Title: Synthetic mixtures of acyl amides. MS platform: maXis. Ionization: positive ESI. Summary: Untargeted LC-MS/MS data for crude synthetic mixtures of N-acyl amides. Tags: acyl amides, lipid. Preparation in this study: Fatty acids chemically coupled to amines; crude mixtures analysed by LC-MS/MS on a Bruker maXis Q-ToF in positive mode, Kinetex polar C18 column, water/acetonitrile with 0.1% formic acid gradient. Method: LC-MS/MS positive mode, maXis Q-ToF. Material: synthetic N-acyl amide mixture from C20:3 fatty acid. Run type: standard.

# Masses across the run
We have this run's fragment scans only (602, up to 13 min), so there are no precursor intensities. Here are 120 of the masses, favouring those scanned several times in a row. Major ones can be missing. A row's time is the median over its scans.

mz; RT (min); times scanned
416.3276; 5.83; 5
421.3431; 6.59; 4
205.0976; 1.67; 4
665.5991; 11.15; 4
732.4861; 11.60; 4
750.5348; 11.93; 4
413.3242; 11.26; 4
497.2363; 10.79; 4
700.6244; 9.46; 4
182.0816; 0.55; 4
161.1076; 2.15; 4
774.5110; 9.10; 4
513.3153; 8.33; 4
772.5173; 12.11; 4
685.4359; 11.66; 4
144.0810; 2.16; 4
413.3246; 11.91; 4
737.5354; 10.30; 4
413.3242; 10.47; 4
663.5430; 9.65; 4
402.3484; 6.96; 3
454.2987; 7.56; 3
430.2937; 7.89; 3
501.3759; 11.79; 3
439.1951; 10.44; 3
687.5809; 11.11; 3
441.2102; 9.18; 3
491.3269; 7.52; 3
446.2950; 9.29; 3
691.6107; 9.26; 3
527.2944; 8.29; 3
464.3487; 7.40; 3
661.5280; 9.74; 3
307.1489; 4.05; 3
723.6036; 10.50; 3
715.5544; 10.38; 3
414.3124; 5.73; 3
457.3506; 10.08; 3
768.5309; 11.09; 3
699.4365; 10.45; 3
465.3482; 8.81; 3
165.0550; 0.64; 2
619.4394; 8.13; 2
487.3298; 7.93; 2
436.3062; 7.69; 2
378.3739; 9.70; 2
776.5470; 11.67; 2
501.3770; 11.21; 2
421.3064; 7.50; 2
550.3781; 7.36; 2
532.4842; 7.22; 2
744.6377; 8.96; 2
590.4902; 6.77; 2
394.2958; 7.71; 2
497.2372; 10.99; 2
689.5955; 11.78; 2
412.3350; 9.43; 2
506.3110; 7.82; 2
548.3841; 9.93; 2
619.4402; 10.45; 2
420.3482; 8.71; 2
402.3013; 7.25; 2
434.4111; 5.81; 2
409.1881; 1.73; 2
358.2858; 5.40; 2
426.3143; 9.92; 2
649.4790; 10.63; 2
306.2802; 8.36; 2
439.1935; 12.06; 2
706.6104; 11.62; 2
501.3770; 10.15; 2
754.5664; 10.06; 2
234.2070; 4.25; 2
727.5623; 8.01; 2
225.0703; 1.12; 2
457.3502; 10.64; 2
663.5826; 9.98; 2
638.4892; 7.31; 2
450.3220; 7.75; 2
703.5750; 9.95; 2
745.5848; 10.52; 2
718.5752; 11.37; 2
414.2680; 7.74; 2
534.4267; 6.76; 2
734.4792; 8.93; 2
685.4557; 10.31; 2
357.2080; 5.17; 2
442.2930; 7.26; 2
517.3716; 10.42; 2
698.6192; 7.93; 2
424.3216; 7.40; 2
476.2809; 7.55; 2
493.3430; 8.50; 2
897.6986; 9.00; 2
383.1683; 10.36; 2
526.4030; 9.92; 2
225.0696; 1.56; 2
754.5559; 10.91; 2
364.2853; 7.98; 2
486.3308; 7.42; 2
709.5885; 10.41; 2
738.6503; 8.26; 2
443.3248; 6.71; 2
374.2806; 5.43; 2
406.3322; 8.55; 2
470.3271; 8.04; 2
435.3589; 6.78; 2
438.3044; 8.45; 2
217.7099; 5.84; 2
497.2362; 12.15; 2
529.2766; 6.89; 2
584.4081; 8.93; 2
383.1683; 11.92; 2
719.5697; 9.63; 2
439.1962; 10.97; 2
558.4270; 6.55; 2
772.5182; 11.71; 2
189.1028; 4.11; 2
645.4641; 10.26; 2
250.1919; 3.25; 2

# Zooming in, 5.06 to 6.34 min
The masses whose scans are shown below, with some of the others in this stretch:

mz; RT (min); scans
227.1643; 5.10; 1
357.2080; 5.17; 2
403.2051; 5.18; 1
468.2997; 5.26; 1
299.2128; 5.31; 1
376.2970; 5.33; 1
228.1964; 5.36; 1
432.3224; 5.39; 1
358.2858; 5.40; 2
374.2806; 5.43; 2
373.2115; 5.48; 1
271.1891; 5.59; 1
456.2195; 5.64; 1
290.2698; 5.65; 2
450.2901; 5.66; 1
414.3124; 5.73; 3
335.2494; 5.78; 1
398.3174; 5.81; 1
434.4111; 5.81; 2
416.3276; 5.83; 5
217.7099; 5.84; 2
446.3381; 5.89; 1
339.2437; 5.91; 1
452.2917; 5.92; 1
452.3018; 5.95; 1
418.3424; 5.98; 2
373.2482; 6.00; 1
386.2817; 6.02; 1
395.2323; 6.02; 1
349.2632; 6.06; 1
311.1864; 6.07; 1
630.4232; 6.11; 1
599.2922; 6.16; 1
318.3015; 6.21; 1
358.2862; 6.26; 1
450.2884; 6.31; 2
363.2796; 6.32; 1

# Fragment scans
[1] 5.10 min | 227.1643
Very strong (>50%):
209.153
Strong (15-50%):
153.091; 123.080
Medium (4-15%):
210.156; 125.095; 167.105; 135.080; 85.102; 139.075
The ion is C13H23O3+.
Peaks: 123.080 C8H11O+ loss of C5H12O2 | 139.075 C8H11O2+ loss of C5H12O | 153.091 C9H13O2+ loss of C4H10O | 209.153 C13H21O2+ loss of H2O

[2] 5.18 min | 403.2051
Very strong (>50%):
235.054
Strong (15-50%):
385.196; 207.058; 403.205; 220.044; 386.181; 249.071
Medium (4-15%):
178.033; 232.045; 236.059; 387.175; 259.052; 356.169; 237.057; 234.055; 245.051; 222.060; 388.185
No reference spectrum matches. Tentative formulas, best first: C22H31N2O3S+, score 0.63. If right, neutral C22H30N2O3S, [M+H]+. Under C22H31N2O3S+: fragments: 387.175 C21H27N2O3S+, 385.196 C22H29N2O2S+, 356.169 C21H26NO2S+, 235.054 C11H11N2O2S+, 220.044 C11H10NO2S+, 207.058 C10H11N2OS+, 178.033 C9H8NOS+.

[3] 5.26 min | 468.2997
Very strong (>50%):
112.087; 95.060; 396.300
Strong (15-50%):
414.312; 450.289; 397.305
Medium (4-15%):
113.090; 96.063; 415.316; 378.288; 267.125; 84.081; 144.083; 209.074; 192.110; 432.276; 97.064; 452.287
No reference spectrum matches. Formula: undetermined. Precursor loses H2O to 450.289. By mass alone: 112.087 C5H10N3+, 95.060 C5H7N2+, 84.081 C5H10N+.

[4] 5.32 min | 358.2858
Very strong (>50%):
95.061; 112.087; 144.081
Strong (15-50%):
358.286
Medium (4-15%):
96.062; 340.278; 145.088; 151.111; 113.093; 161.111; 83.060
Ion formula probably C22H36N3O+. Another ion of the same compound would help confirm this.
Peaks: 83.060 C4H7N2+ | 95.061 C5H7N2+ | 112.087 C5H10N3+ | 151.111 C10H15O+ | 358.286 C22H36N3O+ precursor

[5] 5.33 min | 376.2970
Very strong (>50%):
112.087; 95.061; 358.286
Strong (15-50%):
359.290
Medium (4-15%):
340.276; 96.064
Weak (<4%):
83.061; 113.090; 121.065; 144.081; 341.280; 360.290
Level 3: related to FA 16:1 amide of histamine, with +CO (+27.9949 Da). Formula C22H37N3O2, [M+H]+. The scaffold is a hypothesis.
Peaks: 83.061 C4H7N2+ | 95.061 C5H7N2+ | 112.087 C5H10N3+ | 358.286 C22H36N3O+ loss of H2O

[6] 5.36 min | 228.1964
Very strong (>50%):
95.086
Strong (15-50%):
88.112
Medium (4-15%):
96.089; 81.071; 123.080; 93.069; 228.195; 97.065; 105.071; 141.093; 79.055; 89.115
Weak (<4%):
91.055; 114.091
Likely formula C13H25NO2 ([M+H]+, ion C13H26NO2+).
Peaks: 81.071 C6H9+ loss of C7H17NO2 | 88.112 C5H14N+ loss of C8H12O2 | 93.069 C7H9+ | 95.086 C7H11+ loss of C6H15NO2 | 97.065 C6H9O+ loss of C7H17NO | 105.071 C8H9+ | 123.080 C8H11O+ | 228.195 C13H26NO2+ precursor

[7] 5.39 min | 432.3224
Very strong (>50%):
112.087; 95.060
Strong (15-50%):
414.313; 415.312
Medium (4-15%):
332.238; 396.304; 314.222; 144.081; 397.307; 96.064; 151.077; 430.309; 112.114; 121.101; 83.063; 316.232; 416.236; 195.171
The ion is C25H42N3O3+.
Peaks: 95.060 C5H7N2+ | 112.087 C5H10N3+ | 121.101 C9H13+ | 314.222 C19H28N3O+ loss of C6H14O2 | 332.238 C24H30N+ | 414.313 C25H40N3O2+ loss of H2O

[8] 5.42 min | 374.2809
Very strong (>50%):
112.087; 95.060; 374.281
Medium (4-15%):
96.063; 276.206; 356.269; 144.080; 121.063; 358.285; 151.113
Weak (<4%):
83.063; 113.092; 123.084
Formula C22H35N3O2 ([M+H]+), rings plus double bonds: 7. No structure assigned.
Peaks: 95.060 C5H7N2+ | 112.087 C5H10N3+ | 276.206 C16H26N3O+ loss of C6H10O | 356.269 C22H34N3O+ loss of H2O | 374.281 C22H36N3O2+ precursor

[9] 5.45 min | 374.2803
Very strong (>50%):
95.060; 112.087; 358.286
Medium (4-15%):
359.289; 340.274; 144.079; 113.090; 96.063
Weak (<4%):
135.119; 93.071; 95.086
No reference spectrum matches. Tentative formulas, best first: C22H36N3O2+, score 0.44. By mass alone: 112.087 C5H10N3+, 95.060 C5H7N2+.

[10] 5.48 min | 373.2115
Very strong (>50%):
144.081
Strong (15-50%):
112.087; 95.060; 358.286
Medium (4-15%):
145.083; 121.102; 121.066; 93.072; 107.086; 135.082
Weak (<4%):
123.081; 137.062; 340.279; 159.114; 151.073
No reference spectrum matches. Formula: undetermined. By mass alone: 112.087 C5H10N3+, 95.060 C5H7N2+.

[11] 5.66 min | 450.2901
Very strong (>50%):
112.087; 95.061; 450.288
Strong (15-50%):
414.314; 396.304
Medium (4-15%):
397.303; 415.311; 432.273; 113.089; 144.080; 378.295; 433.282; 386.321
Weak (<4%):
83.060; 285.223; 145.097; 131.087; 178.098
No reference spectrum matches. Formula: undetermined. Precursor loses HCl to 414.314. By mass alone: 112.087 C5H10N3+, 95.061 C5H7N2+.

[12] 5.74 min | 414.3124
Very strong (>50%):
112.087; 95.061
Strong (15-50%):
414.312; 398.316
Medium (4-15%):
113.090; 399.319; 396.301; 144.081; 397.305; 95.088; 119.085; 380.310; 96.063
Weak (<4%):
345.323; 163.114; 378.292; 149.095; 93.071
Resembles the [M+H]+ spectrum of *NCCc1ncc[nH]1 with * = one 20:4 acyl chain (m/z 398.3166); the precursor differs by +O. Likely C25H39N3O2, observed as [M+H]+. Reads as an extra oxygen (hydroxylated or oxidized form). Treat the relationship as a lead only.
Peaks: 93.071 C7H9+ | 95.061 C5H7N2+ | 112.087 C5H10N3+ | 396.301 C25H38N3O+ loss of H2O | 414.312 C25H40N3O2+ precursor

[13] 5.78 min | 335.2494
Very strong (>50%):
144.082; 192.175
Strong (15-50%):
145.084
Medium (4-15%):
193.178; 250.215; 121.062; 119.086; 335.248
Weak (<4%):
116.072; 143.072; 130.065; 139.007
Ion formula probably C23H31N2+.
Peaks: 119.086 C9H11+ | 192.175 C13H22N+ loss of C10H9N | 335.248 C23H31N2+ precursor

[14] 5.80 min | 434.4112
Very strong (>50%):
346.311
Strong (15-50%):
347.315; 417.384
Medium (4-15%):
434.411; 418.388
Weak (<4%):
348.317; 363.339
Likely formula C27H51N3O ([M+H]+, ion C27H52N3O+).
Peaks: 346.311 C23H40NO+ loss of C4H12N2 | 417.384 C27H49N2O+ loss of NH3 | 434.411 C27H52N3O+ precursor

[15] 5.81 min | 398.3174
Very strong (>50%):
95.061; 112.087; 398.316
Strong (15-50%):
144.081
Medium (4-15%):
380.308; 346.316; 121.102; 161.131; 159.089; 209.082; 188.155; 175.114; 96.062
The ion is C25H40N3O+.
Peaks: 95.061 C5H7N2+ | 112.087 C5H10N3+ | 121.102 C9H13+ | 380.308 C25H38N3+ loss of H2O | 398.316 C25H40N3O+ precursor

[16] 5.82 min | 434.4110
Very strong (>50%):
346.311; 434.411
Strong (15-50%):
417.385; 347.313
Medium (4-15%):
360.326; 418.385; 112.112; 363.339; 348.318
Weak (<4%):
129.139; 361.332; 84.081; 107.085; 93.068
Likely formula C27H51N3O ([M+H]+, ion C27H52N3O+).
Peaks: 112.112 C7H14N+ | 346.311 C23H40NO+ loss of C4H12N2 | 360.326 C24H42NO+ loss of C3H10N2 | 417.385 C27H49N2O+ loss of NH3 | 434.411 C27H52N3O+ precursor

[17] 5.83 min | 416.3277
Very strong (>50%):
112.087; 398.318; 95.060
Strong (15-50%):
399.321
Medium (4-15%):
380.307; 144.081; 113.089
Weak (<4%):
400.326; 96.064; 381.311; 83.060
Likely formula C25H41N3O2 ([M+H]+, ion C25H42N3O2+).
Peaks: 95.060 C5H7N2+ | 112.087 C5H10N3+ | 380.307 C25H38N3+ loss of 2 H2O | 398.318 C25H40N3O+ loss of H2O

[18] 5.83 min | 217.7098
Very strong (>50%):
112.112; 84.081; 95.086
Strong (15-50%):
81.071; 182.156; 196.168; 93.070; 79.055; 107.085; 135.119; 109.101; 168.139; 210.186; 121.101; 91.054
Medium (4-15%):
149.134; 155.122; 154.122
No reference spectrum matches. Formula: undetermined.

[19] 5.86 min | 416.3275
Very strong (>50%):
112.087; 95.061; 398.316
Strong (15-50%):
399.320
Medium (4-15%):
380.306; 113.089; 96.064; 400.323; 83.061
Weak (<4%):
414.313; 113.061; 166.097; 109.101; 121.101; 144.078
Likely formula C25H41N3O2 ([M+H]+, ion C25H42N3O2+).
Peaks: 83.061 C4H7N2+ | 95.061 C5H7N2+ | 112.087 C5H10N3+ | 380.306 C25H38N3+ loss of 2 H2O | 398.316 C25H40N3O+ loss of H2O

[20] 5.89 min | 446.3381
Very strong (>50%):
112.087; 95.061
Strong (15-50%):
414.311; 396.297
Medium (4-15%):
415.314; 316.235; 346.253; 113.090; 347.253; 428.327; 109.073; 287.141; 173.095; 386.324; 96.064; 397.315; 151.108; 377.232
Likely formula C26H43N3O3 ([M+H]+, ion C26H44N3O3+).
Peaks: 95.061 C5H7N2+ | 112.087 C5H10N3+ | 151.108 C5H15N2O3+ | 346.253 C25H32N+ | 414.311 C25H40N3O2+ loss of CH4O | 428.327 C26H42N3O2+ loss of H2O

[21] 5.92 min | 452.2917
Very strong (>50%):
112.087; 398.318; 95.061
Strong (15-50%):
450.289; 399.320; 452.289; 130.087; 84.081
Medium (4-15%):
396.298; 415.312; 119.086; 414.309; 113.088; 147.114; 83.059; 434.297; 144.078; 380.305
Ion formula probably C27H38N3O3+.
Peaks: 84.081 C5H10N+ | 95.061 C5H7N2+ | 112.087 C5H10N3+ | 119.086 C9H11+ | 130.087 C6H12NO2+ | 147.114 C6H15N2O2+ | 380.305 C25H38N3+ loss of C2O3 | 452.289 C27H38N3O3+ precursor

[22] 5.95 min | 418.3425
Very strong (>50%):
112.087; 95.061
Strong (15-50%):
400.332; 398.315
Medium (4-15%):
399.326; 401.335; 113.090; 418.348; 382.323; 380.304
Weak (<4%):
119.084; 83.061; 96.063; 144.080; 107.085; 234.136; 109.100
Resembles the [M+H]+ spectrum of *NCCc1ncc[nH]1 with * = one 20:3 acyl chain (m/z 400.3322); the precursor differs by +H2O. That gives C25H44N3O2+. Probably water added: a hydrated form, or a less dehydrated ion of the same compound; the site is not known. The link is tentative.
Peaks: 83.061 C4H7N2+ | 95.061 C5H7N2+ | 112.087 C5H10N3+ | 382.323 C25H40N3+ loss of 2 H2O | 400.332 C25H42N3O+ loss of H2O

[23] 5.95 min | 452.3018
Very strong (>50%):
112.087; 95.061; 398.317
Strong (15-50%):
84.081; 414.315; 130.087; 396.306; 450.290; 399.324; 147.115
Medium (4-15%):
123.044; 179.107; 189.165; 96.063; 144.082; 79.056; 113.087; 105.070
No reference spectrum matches. Formula: undetermined. By mass alone: 130.087 C6H12NO2+, 123.044 C7H7O2+, 112.087 C5H10N3+, 105.070 C8H9+, 84.081 C5H10N+. Often a marker: 84.081 (lysine or pipecolate immonium); isomers are possible.

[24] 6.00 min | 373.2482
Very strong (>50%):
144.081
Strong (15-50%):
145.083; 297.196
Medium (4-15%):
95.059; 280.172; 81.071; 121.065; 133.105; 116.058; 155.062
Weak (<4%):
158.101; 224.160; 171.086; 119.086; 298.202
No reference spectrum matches. Tentative formulas, best first: C22H33N2O3+, score 0.16.

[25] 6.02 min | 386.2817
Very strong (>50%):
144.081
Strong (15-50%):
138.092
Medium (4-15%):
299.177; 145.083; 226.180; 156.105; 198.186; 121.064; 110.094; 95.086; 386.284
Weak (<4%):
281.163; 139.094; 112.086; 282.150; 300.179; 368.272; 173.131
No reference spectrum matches. Tentative formulas, best first: C21H41NO3P+, score 0.28; C23H36N3O2+, score 0.10. By mass alone: 138.092 C8H12NO+.

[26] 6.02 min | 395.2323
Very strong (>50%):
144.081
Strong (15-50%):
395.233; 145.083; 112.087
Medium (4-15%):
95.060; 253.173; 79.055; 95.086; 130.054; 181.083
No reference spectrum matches. Formula: undetermined. By mass alone: 112.087 C5H10N3+, 95.086 C7H11+, 95.060 C5H7N2+, 79.055 C6H7+.

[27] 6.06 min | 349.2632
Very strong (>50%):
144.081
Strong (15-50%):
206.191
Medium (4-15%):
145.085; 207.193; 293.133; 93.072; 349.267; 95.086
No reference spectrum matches. Tentative formulas, best first: C24H33N2+, score 0.24.

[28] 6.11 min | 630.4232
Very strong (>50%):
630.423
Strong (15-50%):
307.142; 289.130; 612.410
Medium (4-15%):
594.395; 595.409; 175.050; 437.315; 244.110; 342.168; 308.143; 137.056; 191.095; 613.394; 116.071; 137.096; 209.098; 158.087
Ion formula probably C34H56N5O6+.
Peaks: 116.071 C5H10NO2+ | 137.056 C3H9N2O4+ | 137.096 C9H13O+ | 175.050 C9H7N2O2+ | 191.095 C11H13NO2+• | 244.110 C15H16O3+• | 289.130 C14H17N4O3+ | 342.168 C18H22N4O3+• | 595.409 C34H53N5O4+• | 630.423 C34H56N5O6+ precursor

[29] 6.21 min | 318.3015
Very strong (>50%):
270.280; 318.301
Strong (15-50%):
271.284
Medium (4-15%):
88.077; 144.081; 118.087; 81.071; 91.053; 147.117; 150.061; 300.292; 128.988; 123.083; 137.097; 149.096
Ion formula probably C18H40NO3+.
Peaks: 88.077 C4H10NO+ | 118.087 C5H12NO2+ | 137.097 C9H13O+ | 147.117 C11H15+ | 270.280 C17H36NO+ loss of CH4O2 | 318.301 C18H40NO3+ precursor

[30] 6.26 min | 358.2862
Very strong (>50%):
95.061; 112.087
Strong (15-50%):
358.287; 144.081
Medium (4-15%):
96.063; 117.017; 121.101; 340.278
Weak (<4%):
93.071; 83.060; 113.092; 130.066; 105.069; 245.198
Level 4: C22H35N3O | [M+H]+.
Peaks: 95.061 C5H7N2+ | 112.087 C5H10N3+ | 121.101 C9H13+ | 358.287 C22H36N3O+ precursor

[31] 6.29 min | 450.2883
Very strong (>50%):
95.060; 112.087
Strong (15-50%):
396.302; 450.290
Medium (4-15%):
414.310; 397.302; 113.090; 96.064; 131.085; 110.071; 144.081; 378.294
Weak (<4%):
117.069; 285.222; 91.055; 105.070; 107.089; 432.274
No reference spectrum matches. Formula: undetermined. Precursor loses HCl to 414.310. By mass alone: 131.085 C10H11+, 112.087 C5H10N3+, 110.071 C5H8N3+, 95.060 C5H7N2+.

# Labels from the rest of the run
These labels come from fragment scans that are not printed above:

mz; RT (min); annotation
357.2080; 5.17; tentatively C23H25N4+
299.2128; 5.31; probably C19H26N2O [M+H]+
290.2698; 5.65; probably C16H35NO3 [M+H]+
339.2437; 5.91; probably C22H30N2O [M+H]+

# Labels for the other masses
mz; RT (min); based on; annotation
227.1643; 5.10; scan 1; C13H23O3+
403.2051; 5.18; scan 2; not assigned
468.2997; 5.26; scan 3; not assigned
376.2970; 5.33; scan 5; probably C22H37N3O2 [M+H]+
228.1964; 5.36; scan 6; probably C13H25NO2 [M+H]+
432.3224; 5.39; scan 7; C25H42N3O3+
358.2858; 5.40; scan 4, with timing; probably [M+H-H2O]+ of the molecule that gives 376.2970 (C22H37N3O2)
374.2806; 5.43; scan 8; probably C22H35N3O2 [M+H]+
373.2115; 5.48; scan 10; not assigned
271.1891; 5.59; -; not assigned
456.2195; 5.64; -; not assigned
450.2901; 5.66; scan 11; not assigned
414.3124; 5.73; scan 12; probably C25H39N3O2 [M+H]+
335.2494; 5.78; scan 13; tentatively C23H31N2+
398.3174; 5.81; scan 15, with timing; probably [M+H-H2O]+ of the molecule that gives 416.3276 (C25H41N3O2)
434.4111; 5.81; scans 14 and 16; probably C27H51N3O [M+H]+
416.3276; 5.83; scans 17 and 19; probably C25H41N3O2 [M+H]+
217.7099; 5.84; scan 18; not assigned
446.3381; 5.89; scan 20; probably C26H43N3O3 [M+H]+
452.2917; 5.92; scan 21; tentatively C27H38N3O3+
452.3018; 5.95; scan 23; not assigned
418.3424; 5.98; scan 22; C25H44N3O2+
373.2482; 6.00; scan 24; not assigned
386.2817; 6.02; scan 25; not assigned
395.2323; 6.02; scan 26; not assigned
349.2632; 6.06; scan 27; not assigned
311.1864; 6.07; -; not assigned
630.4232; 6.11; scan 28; tentatively C34H56N5O6+
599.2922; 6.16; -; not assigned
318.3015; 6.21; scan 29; tentatively C18H40NO3+
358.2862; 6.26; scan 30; probably C22H35N3O [M+H]+
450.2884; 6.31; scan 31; not assigned
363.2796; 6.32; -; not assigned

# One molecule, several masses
- At 5.33 min, 2 masses probably come from one molecule, C22H37N3O2: 376.2970 [M+H]+ and 358.2858 [M+H-H2O]+.
- At 5.83 min, 2 masses probably come from one molecule, C25H41N3O2: 416.3276 [M+H]+ and 398.3174 [M+H-H2O]+.